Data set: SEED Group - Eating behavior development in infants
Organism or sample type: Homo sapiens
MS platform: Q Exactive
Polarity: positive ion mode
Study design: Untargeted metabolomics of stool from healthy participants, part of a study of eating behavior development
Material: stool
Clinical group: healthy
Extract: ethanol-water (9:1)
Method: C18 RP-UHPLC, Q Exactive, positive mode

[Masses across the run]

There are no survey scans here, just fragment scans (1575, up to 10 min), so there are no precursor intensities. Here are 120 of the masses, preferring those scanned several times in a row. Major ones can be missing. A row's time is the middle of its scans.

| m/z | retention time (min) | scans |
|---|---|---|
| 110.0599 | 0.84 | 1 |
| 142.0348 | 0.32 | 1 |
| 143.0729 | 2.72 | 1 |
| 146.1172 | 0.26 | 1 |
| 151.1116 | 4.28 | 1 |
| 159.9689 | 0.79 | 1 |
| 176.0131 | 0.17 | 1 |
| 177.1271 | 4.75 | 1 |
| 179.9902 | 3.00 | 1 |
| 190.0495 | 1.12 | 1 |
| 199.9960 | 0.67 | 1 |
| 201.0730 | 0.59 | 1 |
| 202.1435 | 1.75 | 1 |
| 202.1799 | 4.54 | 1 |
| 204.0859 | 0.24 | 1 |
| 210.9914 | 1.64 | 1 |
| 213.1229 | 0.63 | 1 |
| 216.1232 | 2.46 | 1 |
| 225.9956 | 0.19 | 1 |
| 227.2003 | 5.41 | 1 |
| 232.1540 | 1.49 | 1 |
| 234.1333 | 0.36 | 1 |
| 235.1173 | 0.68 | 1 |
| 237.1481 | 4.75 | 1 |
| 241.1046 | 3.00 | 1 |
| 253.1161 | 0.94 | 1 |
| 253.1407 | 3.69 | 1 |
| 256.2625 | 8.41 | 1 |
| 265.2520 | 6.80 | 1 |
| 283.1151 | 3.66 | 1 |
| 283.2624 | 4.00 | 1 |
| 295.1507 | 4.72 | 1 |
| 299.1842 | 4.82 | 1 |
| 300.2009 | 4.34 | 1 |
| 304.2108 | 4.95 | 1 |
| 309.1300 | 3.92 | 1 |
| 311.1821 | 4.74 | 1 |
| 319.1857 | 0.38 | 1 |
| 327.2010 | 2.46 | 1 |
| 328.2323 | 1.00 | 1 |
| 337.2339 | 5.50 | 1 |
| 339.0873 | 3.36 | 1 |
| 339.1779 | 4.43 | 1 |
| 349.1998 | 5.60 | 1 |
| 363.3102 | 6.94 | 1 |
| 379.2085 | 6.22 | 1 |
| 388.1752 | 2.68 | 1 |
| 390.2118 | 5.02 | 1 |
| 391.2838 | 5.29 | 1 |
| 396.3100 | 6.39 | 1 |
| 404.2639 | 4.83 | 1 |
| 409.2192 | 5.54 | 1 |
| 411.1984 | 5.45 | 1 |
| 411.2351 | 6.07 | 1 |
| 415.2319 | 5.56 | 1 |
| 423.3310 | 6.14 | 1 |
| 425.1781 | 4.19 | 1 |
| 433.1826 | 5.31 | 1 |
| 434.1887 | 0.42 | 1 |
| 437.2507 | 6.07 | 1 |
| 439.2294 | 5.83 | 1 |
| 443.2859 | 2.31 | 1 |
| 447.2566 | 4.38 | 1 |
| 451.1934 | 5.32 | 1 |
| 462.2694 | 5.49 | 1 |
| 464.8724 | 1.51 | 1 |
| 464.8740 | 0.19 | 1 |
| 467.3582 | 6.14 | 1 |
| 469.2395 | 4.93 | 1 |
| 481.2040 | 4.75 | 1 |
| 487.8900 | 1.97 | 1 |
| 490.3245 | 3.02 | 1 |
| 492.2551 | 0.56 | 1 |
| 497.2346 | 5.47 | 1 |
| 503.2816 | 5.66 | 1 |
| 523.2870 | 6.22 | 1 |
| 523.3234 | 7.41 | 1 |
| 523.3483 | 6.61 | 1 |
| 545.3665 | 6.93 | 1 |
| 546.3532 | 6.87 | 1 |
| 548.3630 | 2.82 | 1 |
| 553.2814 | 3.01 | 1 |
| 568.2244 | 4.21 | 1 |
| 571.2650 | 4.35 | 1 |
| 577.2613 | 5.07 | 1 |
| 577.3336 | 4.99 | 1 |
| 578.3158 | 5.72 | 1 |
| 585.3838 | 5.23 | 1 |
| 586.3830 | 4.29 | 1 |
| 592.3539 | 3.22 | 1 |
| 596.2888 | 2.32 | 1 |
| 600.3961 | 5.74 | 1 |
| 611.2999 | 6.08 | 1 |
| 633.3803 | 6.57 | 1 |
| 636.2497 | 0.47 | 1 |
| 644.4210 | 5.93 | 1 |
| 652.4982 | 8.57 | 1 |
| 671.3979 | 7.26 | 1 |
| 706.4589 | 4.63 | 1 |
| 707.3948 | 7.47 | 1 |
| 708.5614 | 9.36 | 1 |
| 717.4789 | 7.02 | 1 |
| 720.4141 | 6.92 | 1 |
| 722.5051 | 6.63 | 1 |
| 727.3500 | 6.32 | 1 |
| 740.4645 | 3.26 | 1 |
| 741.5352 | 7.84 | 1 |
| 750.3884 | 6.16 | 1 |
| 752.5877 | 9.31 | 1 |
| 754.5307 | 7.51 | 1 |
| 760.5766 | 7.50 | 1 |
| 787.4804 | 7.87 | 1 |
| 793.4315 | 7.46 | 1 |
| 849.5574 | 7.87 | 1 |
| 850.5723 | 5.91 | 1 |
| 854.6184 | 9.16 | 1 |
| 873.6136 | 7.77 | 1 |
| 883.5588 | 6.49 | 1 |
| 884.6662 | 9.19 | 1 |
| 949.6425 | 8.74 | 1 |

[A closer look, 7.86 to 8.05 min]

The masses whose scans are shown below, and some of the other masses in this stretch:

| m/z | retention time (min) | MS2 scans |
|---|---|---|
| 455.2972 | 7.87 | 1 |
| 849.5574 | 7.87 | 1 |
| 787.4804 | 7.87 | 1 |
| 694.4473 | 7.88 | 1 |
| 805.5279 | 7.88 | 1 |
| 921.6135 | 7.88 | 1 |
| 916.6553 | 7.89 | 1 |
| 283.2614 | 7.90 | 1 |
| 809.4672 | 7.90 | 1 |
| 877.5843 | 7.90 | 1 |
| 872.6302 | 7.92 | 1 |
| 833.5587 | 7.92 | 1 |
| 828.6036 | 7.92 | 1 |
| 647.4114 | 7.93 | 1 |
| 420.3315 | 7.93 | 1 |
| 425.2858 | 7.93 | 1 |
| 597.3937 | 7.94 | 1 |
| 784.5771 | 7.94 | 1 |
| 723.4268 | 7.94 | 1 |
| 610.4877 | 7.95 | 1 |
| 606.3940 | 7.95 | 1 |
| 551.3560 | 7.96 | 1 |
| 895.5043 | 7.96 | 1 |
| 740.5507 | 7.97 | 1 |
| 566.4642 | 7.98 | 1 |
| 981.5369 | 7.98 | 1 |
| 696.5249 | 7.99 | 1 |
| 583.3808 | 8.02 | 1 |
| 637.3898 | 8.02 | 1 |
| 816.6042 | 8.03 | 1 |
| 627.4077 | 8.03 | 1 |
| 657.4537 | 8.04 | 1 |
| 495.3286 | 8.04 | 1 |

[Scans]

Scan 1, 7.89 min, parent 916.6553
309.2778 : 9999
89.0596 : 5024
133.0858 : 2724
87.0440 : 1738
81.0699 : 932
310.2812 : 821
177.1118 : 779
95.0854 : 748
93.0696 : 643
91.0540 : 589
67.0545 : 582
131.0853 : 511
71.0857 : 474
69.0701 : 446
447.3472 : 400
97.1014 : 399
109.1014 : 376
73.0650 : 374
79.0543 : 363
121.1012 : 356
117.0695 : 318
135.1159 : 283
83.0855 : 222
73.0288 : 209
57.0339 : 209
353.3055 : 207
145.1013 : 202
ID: Likely CCCCCCCCC=CCCCCCCCC(=O)OCCOCCOCCOCCOCCOCCOCCOCCOCCOCCOCCOCCOCCOCCO or a close isomer (C46H90O16, [M+NH4]+).
Peak formulas, by exact mass: 309.2778 = C20H37O2+ | 177.1118 = C8H17O4+ | 131.0853 = C10H11+ | 95.0854 = C7H11+ | 93.0696 = C7H9+ | 91.0540 = C7H7+ | 89.0596 = C4H9O2+ | 87.0440 = C4H7O2+ | 81.0699 = C6H9+ | 71.0857 = C5H11+ | 69.0701 = C5H9+ | 67.0545 = C5H7+

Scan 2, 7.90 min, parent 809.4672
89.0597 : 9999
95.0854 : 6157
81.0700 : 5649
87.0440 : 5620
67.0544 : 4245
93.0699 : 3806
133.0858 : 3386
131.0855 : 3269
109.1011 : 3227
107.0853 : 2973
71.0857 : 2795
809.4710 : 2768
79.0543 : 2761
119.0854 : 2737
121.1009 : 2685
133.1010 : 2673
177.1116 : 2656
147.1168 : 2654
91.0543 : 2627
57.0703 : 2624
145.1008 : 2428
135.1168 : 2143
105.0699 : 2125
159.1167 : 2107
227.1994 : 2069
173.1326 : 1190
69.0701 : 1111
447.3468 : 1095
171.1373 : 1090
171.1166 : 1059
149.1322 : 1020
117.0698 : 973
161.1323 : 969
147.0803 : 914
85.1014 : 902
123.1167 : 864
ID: Low-mass fragments fit 173.1326 C13H17+, 171.1166 C13H15+, 161.1323 C12H17+, 159.1167 C12H15+, 149.1322 C11H17+, 147.1168 C11H15+, 145.1008 C11H13+, 135.1168 C10H15+, 131.0855 C10H11+, 123.1167 C9H15+, 121.1009 C9H13+, 119.0854 C9H11+, 117.0698 C9H9+, 109.1011 C8H13+, 107.0853 C8H11+, 105.0699 C8H9+, 95.0854 C7H11+, 93.0699 C7H9+, 91.0543 C7H7+, 89.0597 C4H9O2+, 87.0440 C4H7O2+, 85.1014 C6H13+, 81.0700 C6H9+, 79.0543 C6H7+, 71.0857 C5H11+, 69.0701 C5H9+, 67.0544 C5H7+, 57.0703 C4H9+. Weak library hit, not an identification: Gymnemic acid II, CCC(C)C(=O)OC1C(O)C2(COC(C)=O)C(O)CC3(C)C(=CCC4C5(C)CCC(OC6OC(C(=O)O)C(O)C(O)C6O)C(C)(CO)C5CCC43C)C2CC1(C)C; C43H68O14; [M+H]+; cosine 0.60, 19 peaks.

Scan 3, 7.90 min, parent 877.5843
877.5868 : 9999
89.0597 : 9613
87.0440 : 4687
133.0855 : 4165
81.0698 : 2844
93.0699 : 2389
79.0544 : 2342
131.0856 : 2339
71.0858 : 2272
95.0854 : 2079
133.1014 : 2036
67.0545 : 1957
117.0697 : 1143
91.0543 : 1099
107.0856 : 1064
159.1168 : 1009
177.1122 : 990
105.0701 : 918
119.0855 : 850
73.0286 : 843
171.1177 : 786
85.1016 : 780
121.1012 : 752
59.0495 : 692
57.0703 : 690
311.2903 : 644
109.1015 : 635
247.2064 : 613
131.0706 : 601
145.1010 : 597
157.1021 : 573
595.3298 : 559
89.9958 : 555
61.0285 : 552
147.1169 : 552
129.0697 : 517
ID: Low-mass fragments fit 159.1168 C12H15+, 147.1169 C11H15+, 145.1010 C11H13+, 131.0856 C10H11+, 131.0706 C6H11O3+, 129.0697 C10H9+, 121.1012 C9H13+, 119.0855 C9H11+, 117.0697 C9H9+, 109.1015 C8H13+, 107.0856 C8H11+, 105.0701 C8H9+, 95.0854 C7H11+, 93.0699 C7H9+, 91.0543 C7H7+, 89.0597 C4H9O2+, 87.0440 C4H7O2+, 85.1016 C6H13+, 81.0698 C6H9+, 79.0544 C6H7+, 73.0286 C3H5O2+, 71.0858 C5H11+, 67.0545 C5H7+, 61.0285 C2H5O2+, 59.0495 C3H7O+, 57.0703 C4H9+.

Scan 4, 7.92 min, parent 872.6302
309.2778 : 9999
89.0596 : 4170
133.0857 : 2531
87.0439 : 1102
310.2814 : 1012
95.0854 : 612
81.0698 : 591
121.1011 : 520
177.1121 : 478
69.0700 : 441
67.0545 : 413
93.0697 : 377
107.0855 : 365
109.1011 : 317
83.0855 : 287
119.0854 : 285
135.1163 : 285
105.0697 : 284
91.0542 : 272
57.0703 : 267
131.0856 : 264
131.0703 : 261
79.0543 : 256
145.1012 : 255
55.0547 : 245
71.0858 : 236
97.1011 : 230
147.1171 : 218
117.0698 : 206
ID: Ion C44H90NO15+, likely [M+NH4]+ of C44H86O15; structure open.
Candidates for C44H86O15 [M+NH4]+, with the chance of each: CCCCCCCCC=CCCCCCCCC(=O)OCCOCCOCCOCCOCCOCCOCCOCCOCCOCCOCCOCCOCCO (in silico) 0.20 | not listed 0.80
Peak formulas, by exact mass: 309.2778 = C20H37O2+ | 177.1121 = C8H17O4+ | 121.1011 = C9H13+ | 95.0854 = C7H11+ | 89.0596 = C4H9O2+ | 87.0439 = C4H7O2+ | 81.0698 = C6H9+ | 69.0700 = C5H9+ | 67.0545 = C5H7+

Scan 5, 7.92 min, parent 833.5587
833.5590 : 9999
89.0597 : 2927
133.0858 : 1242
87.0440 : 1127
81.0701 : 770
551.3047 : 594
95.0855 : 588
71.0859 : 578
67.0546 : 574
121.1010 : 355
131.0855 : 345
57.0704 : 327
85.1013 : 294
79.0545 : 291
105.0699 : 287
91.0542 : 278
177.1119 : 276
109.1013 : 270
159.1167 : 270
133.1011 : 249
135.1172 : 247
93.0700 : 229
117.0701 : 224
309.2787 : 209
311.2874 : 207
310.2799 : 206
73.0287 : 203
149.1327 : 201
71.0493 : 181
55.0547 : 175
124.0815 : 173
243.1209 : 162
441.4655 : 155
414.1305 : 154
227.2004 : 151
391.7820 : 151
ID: Tentative composition C42H82NaO14+. This ion alone may not settle the call.
Peak formulas, by exact mass: 833.5590 = precursor | 441.4655 = C29H61O2+ | 309.2787 = C20H37O2+ | 243.1209 = C10H20NaO5+ | 227.2004 = C14H27O2+ | 177.1119 = C8H17O4+ | 159.1167 = C12H15+ | 149.1327 = C11H17+ | 135.1172 = C10H15+ | 131.0855 = C10H11+ | 121.1010 = C9H13+ | 117.0701 = C9H9+ | 109.1013 = C8H13+ | 105.0699 = C8H9+ | 95.0855 = C7H11+ | 93.0700 = C7H9+ | 91.0542 = C7H7+ | 89.0597 = C4H9O2+ | 87.0440 = C4H7O2+ | 85.1013 = C6H13+ | 81.0701 = C6H9+ | 79.0545 = C6H7+ | 73.0287 = C3H5O2+ | 71.0859 = C5H11+ | 71.0493 = C4H7O+ | 67.0546 = C5H7+ | 57.0704 = C4H9+ | 55.0547 = C4H7+

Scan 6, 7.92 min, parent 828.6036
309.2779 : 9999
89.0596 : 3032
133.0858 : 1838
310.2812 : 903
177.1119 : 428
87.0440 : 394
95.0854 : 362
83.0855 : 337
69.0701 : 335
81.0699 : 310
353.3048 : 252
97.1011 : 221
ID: Tentatively CCCCCCCCC=CCCCCCCCC(=O)OCCOCCOCCOCCOCCOCCOCCOCCOCCOCCOCCOCCO or a related isomer (C42H82O14, [M+NH4]+).
Peak formulas, by exact mass: 309.2779 = C20H37O2+ | 177.1119 = C8H17O4+ | 89.0596 = C4H9O2+

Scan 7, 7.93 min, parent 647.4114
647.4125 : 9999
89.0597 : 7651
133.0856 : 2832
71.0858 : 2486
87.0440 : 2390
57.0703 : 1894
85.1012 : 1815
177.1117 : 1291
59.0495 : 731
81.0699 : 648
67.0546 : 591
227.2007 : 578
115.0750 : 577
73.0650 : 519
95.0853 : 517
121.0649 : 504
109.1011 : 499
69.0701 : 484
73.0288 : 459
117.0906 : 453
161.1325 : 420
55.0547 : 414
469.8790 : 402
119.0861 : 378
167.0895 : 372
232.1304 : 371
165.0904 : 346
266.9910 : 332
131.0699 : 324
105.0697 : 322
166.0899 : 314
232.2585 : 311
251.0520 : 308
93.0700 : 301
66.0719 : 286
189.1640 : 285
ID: Low-mass fragments fit 161.1325 C12H17+, 121.0649 C8H9O+, 117.0906 C6H13O2+, 115.0750 C6H11O2+, 109.1011 C8H13+, 95.0853 C7H11+, 89.0597 C4H9O2+, 87.0440 C4H7O2+, 85.1012 C6H13+, 81.0699 C6H9+, 73.0650 C4H9O+, 73.0288 C3H5O2+, 71.0858 C5H11+, 69.0701 C5H9+, 67.0546 C5H7+, 59.0495 C3H7O+, 57.0703 C4H9+, 55.0547 C4H7+. Tentative formulas, best first: C35H60NaO9+, score 0.20.

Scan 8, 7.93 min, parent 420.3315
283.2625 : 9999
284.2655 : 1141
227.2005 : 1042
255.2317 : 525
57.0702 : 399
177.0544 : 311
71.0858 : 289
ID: Ion C22H46NO6+, likely [M+NH4]+ of C22H42O6; structure open.
Candidates for C22H42O6 [M+NH4]+, with the chance of each: 2-[2-(2-hexadecanoyloxyethoxy)ethoxy]acetic acid, CCCCCCCCCCCCCCCC(=O)OCCOCCOCC(=O)O 0.37 | Span 40, CCCCCCCCCCCCCCCC(=O)OCC(O)C1OCC(O)C1O 0.08 | not listed 0.55
Peak formulas, by exact mass: 283.2625 = C18H35O2+ | 255.2317 = C16H31O2+ | 227.2005 = C14H27O2+

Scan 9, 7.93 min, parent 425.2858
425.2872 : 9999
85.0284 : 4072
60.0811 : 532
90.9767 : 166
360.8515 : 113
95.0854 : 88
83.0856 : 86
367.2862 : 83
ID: Appears at about the same time as scan 8, and together they fit one molecule, C22H42O6, as [M+NH4]+ there and [M+Na]+ here. That would make the ion C22H42NaO6+.
Peak formulas, by exact mass: 425.2872 = precursor | 85.0284 = C4H5O2+

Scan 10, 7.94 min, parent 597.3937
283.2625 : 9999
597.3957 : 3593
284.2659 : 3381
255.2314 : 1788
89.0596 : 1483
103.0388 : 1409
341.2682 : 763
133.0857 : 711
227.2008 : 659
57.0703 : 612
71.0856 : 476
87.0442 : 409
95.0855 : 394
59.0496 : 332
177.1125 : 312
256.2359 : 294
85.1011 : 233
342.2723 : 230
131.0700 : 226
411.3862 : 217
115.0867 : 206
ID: Low-mass fragments fit 103.0388 C4H7O3+, 89.0596 C4H9O2+, 57.0703 C4H9+.

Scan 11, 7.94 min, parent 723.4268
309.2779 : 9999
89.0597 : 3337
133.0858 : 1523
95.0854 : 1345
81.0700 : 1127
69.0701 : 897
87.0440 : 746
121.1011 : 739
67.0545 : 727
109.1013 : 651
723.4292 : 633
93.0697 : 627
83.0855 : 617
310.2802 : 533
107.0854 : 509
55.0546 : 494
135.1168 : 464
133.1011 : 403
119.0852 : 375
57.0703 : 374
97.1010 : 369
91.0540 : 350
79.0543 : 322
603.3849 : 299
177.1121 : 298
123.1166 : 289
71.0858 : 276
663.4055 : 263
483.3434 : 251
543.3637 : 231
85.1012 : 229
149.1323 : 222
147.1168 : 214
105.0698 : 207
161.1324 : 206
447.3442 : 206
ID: Low-mass fragments fit 121.1011 C9H13+, 109.1013 C8H13+, 107.0854 C8H11+, 95.0854 C7H11+, 93.0697 C7H9+, 89.0597 C4H9O2+, 87.0440 C4H7O2+, 83.0855 C6H11+, 81.0700 C6H9+, 69.0701 C5H9+, 67.0545 C5H7+. Tentative formulas, best first: C34H63N2O14+, score 0.19.

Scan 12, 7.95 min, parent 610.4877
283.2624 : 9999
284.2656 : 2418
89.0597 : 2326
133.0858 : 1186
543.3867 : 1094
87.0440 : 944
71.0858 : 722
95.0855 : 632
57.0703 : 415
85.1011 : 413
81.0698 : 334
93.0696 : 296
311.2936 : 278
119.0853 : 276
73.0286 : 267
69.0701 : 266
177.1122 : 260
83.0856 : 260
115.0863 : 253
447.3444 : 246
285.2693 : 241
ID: Ion C32H68NO9+, likely [M+NH4]+ of C32H64O9; structure open.
Candidates for C32H64O9 [M+NH4]+, with the chance of each: CCCCCCCCCCCCCCCC(=O)OCCOCCOCCOCCOCCOCCOCCOCC 0.49 | CCCCCCCCCCCCCCCCCC(=O)OCCOCCOCCOCCOCCOCCOCCO 0.08 | not listed 0.43
Peak formulas, by exact mass: 283.2624 = C18H35O2+ | 95.0855 = C7H11+ | 87.0440 = C4H7O2+ | 85.1011 = C6H13+ | 71.0858 = C5H11+ | 57.0703 = C4H9+

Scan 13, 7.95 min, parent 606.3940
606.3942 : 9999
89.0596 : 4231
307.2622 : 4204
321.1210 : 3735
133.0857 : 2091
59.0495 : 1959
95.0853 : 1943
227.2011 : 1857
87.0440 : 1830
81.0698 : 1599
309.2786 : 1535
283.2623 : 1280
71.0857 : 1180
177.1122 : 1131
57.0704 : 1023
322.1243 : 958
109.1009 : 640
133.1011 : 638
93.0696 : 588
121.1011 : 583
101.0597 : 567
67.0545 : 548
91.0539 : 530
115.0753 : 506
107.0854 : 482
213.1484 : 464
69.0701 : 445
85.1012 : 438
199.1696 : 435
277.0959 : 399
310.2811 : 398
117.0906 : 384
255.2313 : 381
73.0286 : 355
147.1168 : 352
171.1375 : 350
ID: Low-mass fragments fit 147.1168 C11H15+, 121.1011 C9H13+, 117.0906 C6H13O2+, 115.0753 C6H11O2+, 109.1009 C8H13+, 107.0854 C8H11+, 101.0597 C5H9O2+, 95.0853 C7H11+, 93.0696 C7H9+, 91.0539 C7H7+, 89.0596 C4H9O2+, 87.0440 C4H7O2+, 85.1012 C6H13+, 81.0698 C6H9+, 73.0286 C3H5O2+, 71.0857 C5H11+, 69.0701 C5H9+, 67.0545 C5H7+, 59.0495 C3H7O+, 57.0704 C4H9+.

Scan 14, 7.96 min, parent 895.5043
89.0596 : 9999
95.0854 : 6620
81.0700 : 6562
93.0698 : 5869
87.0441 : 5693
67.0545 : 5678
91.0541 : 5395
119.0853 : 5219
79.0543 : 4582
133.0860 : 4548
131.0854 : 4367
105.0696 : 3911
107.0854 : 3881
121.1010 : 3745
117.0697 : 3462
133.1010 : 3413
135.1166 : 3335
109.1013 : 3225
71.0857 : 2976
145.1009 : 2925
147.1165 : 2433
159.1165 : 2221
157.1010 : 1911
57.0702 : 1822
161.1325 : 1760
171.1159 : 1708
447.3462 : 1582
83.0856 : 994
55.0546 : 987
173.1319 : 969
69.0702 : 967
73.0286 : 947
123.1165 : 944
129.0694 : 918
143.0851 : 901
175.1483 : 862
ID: Low-mass fragments fit 173.1319 C13H17+, 161.1325 C12H17+, 159.1165 C12H15+, 157.1010 C12H13+, 147.1165 C11H15+, 145.1009 C11H13+, 143.0851 C11H11+, 135.1166 C10H15+, 131.0854 C10H11+, 129.0694 C10H9+, 123.1165 C9H15+, 121.1010 C9H13+, 119.0853 C9H11+, 117.0697 C9H9+, 109.1013 C8H13+, 107.0854 C8H11+, 105.0696 C8H9+, 95.0854 C7H11+, 93.0698 C7H9+, 91.0541 C7H7+, 89.0596 C4H9O2+, 87.0441 C4H7O2+, 83.0856 C6H11+, 81.0700 C6H9+, 79.0543 C6H7+, 73.0286 C3H5O2+, 71.0857 C5H11+, 69.0702 C5H9+, 67.0545 C5H7+, 57.0702 C4H9+, 55.0546 C4H7+.

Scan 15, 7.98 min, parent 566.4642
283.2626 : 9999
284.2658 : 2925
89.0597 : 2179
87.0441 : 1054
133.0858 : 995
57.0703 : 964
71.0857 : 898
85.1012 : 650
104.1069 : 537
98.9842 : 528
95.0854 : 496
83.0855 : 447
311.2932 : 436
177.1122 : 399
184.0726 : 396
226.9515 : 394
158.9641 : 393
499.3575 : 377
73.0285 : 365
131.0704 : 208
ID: Tentatively CCCCCCCCCCCCCCCC(=O)OCCOCCOCCOCCOCCOCCOCC or a related isomer (C30H60O8, [M+NH4]+).
Peak formulas, by exact mass: 311.2932 = C20H39O2+ | 283.2626 = C18H35O2+ | 95.0854 = C7H11+ | 87.0441 = C4H7O2+ | 85.1012 = C6H13+ | 83.0855 = C6H11+ | 71.0857 = C5H11+ | 57.0703 = C4H9+

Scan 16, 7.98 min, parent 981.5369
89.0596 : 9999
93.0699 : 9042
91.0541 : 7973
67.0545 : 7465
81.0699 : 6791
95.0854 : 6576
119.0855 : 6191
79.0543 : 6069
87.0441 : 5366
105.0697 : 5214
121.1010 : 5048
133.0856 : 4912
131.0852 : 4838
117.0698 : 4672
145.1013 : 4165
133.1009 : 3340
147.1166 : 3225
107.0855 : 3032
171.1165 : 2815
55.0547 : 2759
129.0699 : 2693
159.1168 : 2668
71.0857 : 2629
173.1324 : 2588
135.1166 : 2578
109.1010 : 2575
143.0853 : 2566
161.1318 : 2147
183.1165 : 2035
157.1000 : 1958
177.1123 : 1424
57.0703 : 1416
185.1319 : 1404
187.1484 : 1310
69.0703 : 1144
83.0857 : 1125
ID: Low-mass fragments fit 173.1324 C13H17+, 171.1165 C13H15+, 161.1318 C12H17+, 159.1168 C12H15+, 147.1166 C11H15+, 145.1013 C11H13+, 143.0853 C11H11+, 135.1166 C10H15+, 131.0852 C10H11+, 129.0699 C10H9+, 121.1010 C9H13+, 119.0855 C9H11+, 117.0698 C9H9+, 109.1010 C8H13+, 107.0855 C8H11+, 105.0697 C8H9+, 95.0854 C7H11+, 93.0699 C7H9+, 91.0541 C7H7+, 89.0596 C4H9O2+, 87.0441 C4H7O2+, 83.0857 C6H11+, 81.0699 C6H9+, 79.0543 C6H7+, 71.0857 C5H11+, 69.0703 C5H9+, 67.0545 C5H7+, 57.0703 C4H9+, 55.0547 C4H7+.

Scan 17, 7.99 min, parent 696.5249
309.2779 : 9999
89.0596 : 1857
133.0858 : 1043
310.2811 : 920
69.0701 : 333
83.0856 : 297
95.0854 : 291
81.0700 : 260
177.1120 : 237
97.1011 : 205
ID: Tentatively CCCCCCCCC=CCCCCCCCC(=O)OCCOCCOCCOCCOCCOCCOCCOCCOCCO or a related isomer (C36H70O11, [M+NH4]+).
Peak formulas, by exact mass: 309.2779 = C20H37O2+ | 89.0596 = C4H9O2+

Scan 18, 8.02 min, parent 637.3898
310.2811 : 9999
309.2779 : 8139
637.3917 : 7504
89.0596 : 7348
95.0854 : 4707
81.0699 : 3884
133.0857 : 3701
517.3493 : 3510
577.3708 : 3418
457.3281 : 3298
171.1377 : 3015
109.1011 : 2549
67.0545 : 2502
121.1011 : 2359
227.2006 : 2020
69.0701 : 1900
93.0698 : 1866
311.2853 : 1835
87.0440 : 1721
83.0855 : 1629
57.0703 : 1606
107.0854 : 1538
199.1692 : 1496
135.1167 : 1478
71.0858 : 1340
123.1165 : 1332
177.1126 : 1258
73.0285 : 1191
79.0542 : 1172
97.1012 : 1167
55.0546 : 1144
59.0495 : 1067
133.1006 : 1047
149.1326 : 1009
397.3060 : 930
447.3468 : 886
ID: Neutral losses: C6H12O6 to 457.3281. Low-mass fragments fit 171.1377 C10H19O2+, 149.1326 C11H17+, 135.1167 C10H15+, 123.1165 C9H15+, 121.1011 C9H13+, 109.1011 C8H13+, 107.0854 C8H11+, 97.1012 C7H13+, 95.0854 C7H11+, 93.0698 C7H9+, 89.0596 C4H9O2+, 87.0440 C4H7O2+, 83.0855 C6H11+, 81.0699 C6H9+, 79.0542 C6H7+, 73.0285 C3H5O2+, 71.0858 C5H11+, 69.0701 C5H9+, 67.0545 C5H7+, 59.0495 C3H7O+, 57.0703 C4H9+, 55.0546 C4H7+.

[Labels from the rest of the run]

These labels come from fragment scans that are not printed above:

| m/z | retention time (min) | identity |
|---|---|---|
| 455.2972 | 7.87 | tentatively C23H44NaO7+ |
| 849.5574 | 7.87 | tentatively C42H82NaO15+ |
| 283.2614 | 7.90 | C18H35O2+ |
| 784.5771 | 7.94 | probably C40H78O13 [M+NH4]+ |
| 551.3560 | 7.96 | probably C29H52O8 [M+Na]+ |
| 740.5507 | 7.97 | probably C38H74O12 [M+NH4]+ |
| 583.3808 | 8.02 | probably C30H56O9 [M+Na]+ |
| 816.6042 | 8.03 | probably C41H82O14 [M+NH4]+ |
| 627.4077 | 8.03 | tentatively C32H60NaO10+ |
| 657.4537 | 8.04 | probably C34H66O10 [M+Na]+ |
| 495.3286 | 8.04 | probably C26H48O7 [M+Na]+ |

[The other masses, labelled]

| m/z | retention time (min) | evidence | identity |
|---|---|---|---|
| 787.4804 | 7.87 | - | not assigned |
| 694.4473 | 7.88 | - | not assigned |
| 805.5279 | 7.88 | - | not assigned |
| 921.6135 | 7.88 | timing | probably [M+Na]+ of the molecule that gives 916.6553 (C46H90O16), usually a lab contaminant |
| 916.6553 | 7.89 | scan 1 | likely CCCCCCCCC=CCCCCCCCC(=O)OCCOCCOCCOCCOCCOCCOCCOCCOCCOCCOCCOCCOCCOCCO or an isomer, C46H90O16 [M+NH4]+, usually a lab contaminant |
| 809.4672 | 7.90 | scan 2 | not assigned |
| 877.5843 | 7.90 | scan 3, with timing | probably [M+Na]+ of the molecule that gives 872.6302 (C44H86O15) |
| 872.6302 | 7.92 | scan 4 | probably C44H86O15 [M+NH4]+ |
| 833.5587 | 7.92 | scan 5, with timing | probably [M+Na]+ of the molecule that gives 828.6036 (C42H82O14), usually a lab contaminant |
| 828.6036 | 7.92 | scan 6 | tentatively CCCCCCCCC=CCCCCCCCC(=O)OCCOCCOCCOCCOCCOCCOCCOCCOCCOCCOCCOCCO or an isomer, C42H82O14 [M+NH4]+, usually a lab contaminant |
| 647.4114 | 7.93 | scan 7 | not assigned |
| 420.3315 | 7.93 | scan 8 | probably C22H42O6 [M+NH4]+ |
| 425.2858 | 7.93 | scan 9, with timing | probably [M+Na]+ of the molecule that gives 420.3315 (C22H42O6) |
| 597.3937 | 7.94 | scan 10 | not assigned |
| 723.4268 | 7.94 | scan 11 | not assigned |
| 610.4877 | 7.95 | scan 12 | probably C32H64O9 [M+NH4]+ |
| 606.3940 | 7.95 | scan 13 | not assigned |
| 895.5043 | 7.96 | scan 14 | not assigned |
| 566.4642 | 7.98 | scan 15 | tentatively CCCCCCCCCCCCCCCC(=O)OCCOCCOCCOCCOCCOCCOCC or an isomer, C30H60O8 [M+NH4]+, usually a lab contaminant |
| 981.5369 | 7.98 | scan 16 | not assigned |
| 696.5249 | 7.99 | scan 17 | tentatively CCCCCCCCC=CCCCCCCCC(=O)OCCOCCOCCOCCOCCOCCOCCOCCOCCO or an isomer, C36H70O11 [M+NH4]+, usually a lab contaminant |
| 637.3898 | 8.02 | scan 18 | not assigned |

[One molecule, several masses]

- At 7.89 min, 2 masses probably come from one molecule, likely CCCCCCCCC=CCCCCCCCC(=O)OCCOCCOCCOCCOCCOCCOCCOCCOCCOCCOCCOCCOCCOCCO or an isomer (C46H90O16), usually a lab contaminant: 916.6553 [M+NH4]+ and 921.6135 [M+Na]+.
- At 7.92 min, 2 masses probably come from one molecule, C44H86O15: 872.6302 [M+NH4]+ and 877.5843 [M+Na]+.
- At 7.92 min, 2 masses probably come from one molecule, tentatively CCCCCCCCC=CCCCCCCCC(=O)OCCOCCOCCOCCOCCOCCOCCOCCOCCOCCOCCOCCO or an isomer (C42H82O14), usually a lab contaminant: 828.6036 [M+NH4]+ and 833.5587 [M+Na]+.
- At 7.93 min, 2 masses probably come from one molecule, C22H42O6: 420.3315 [M+NH4]+ and 425.2858 [M+Na]+.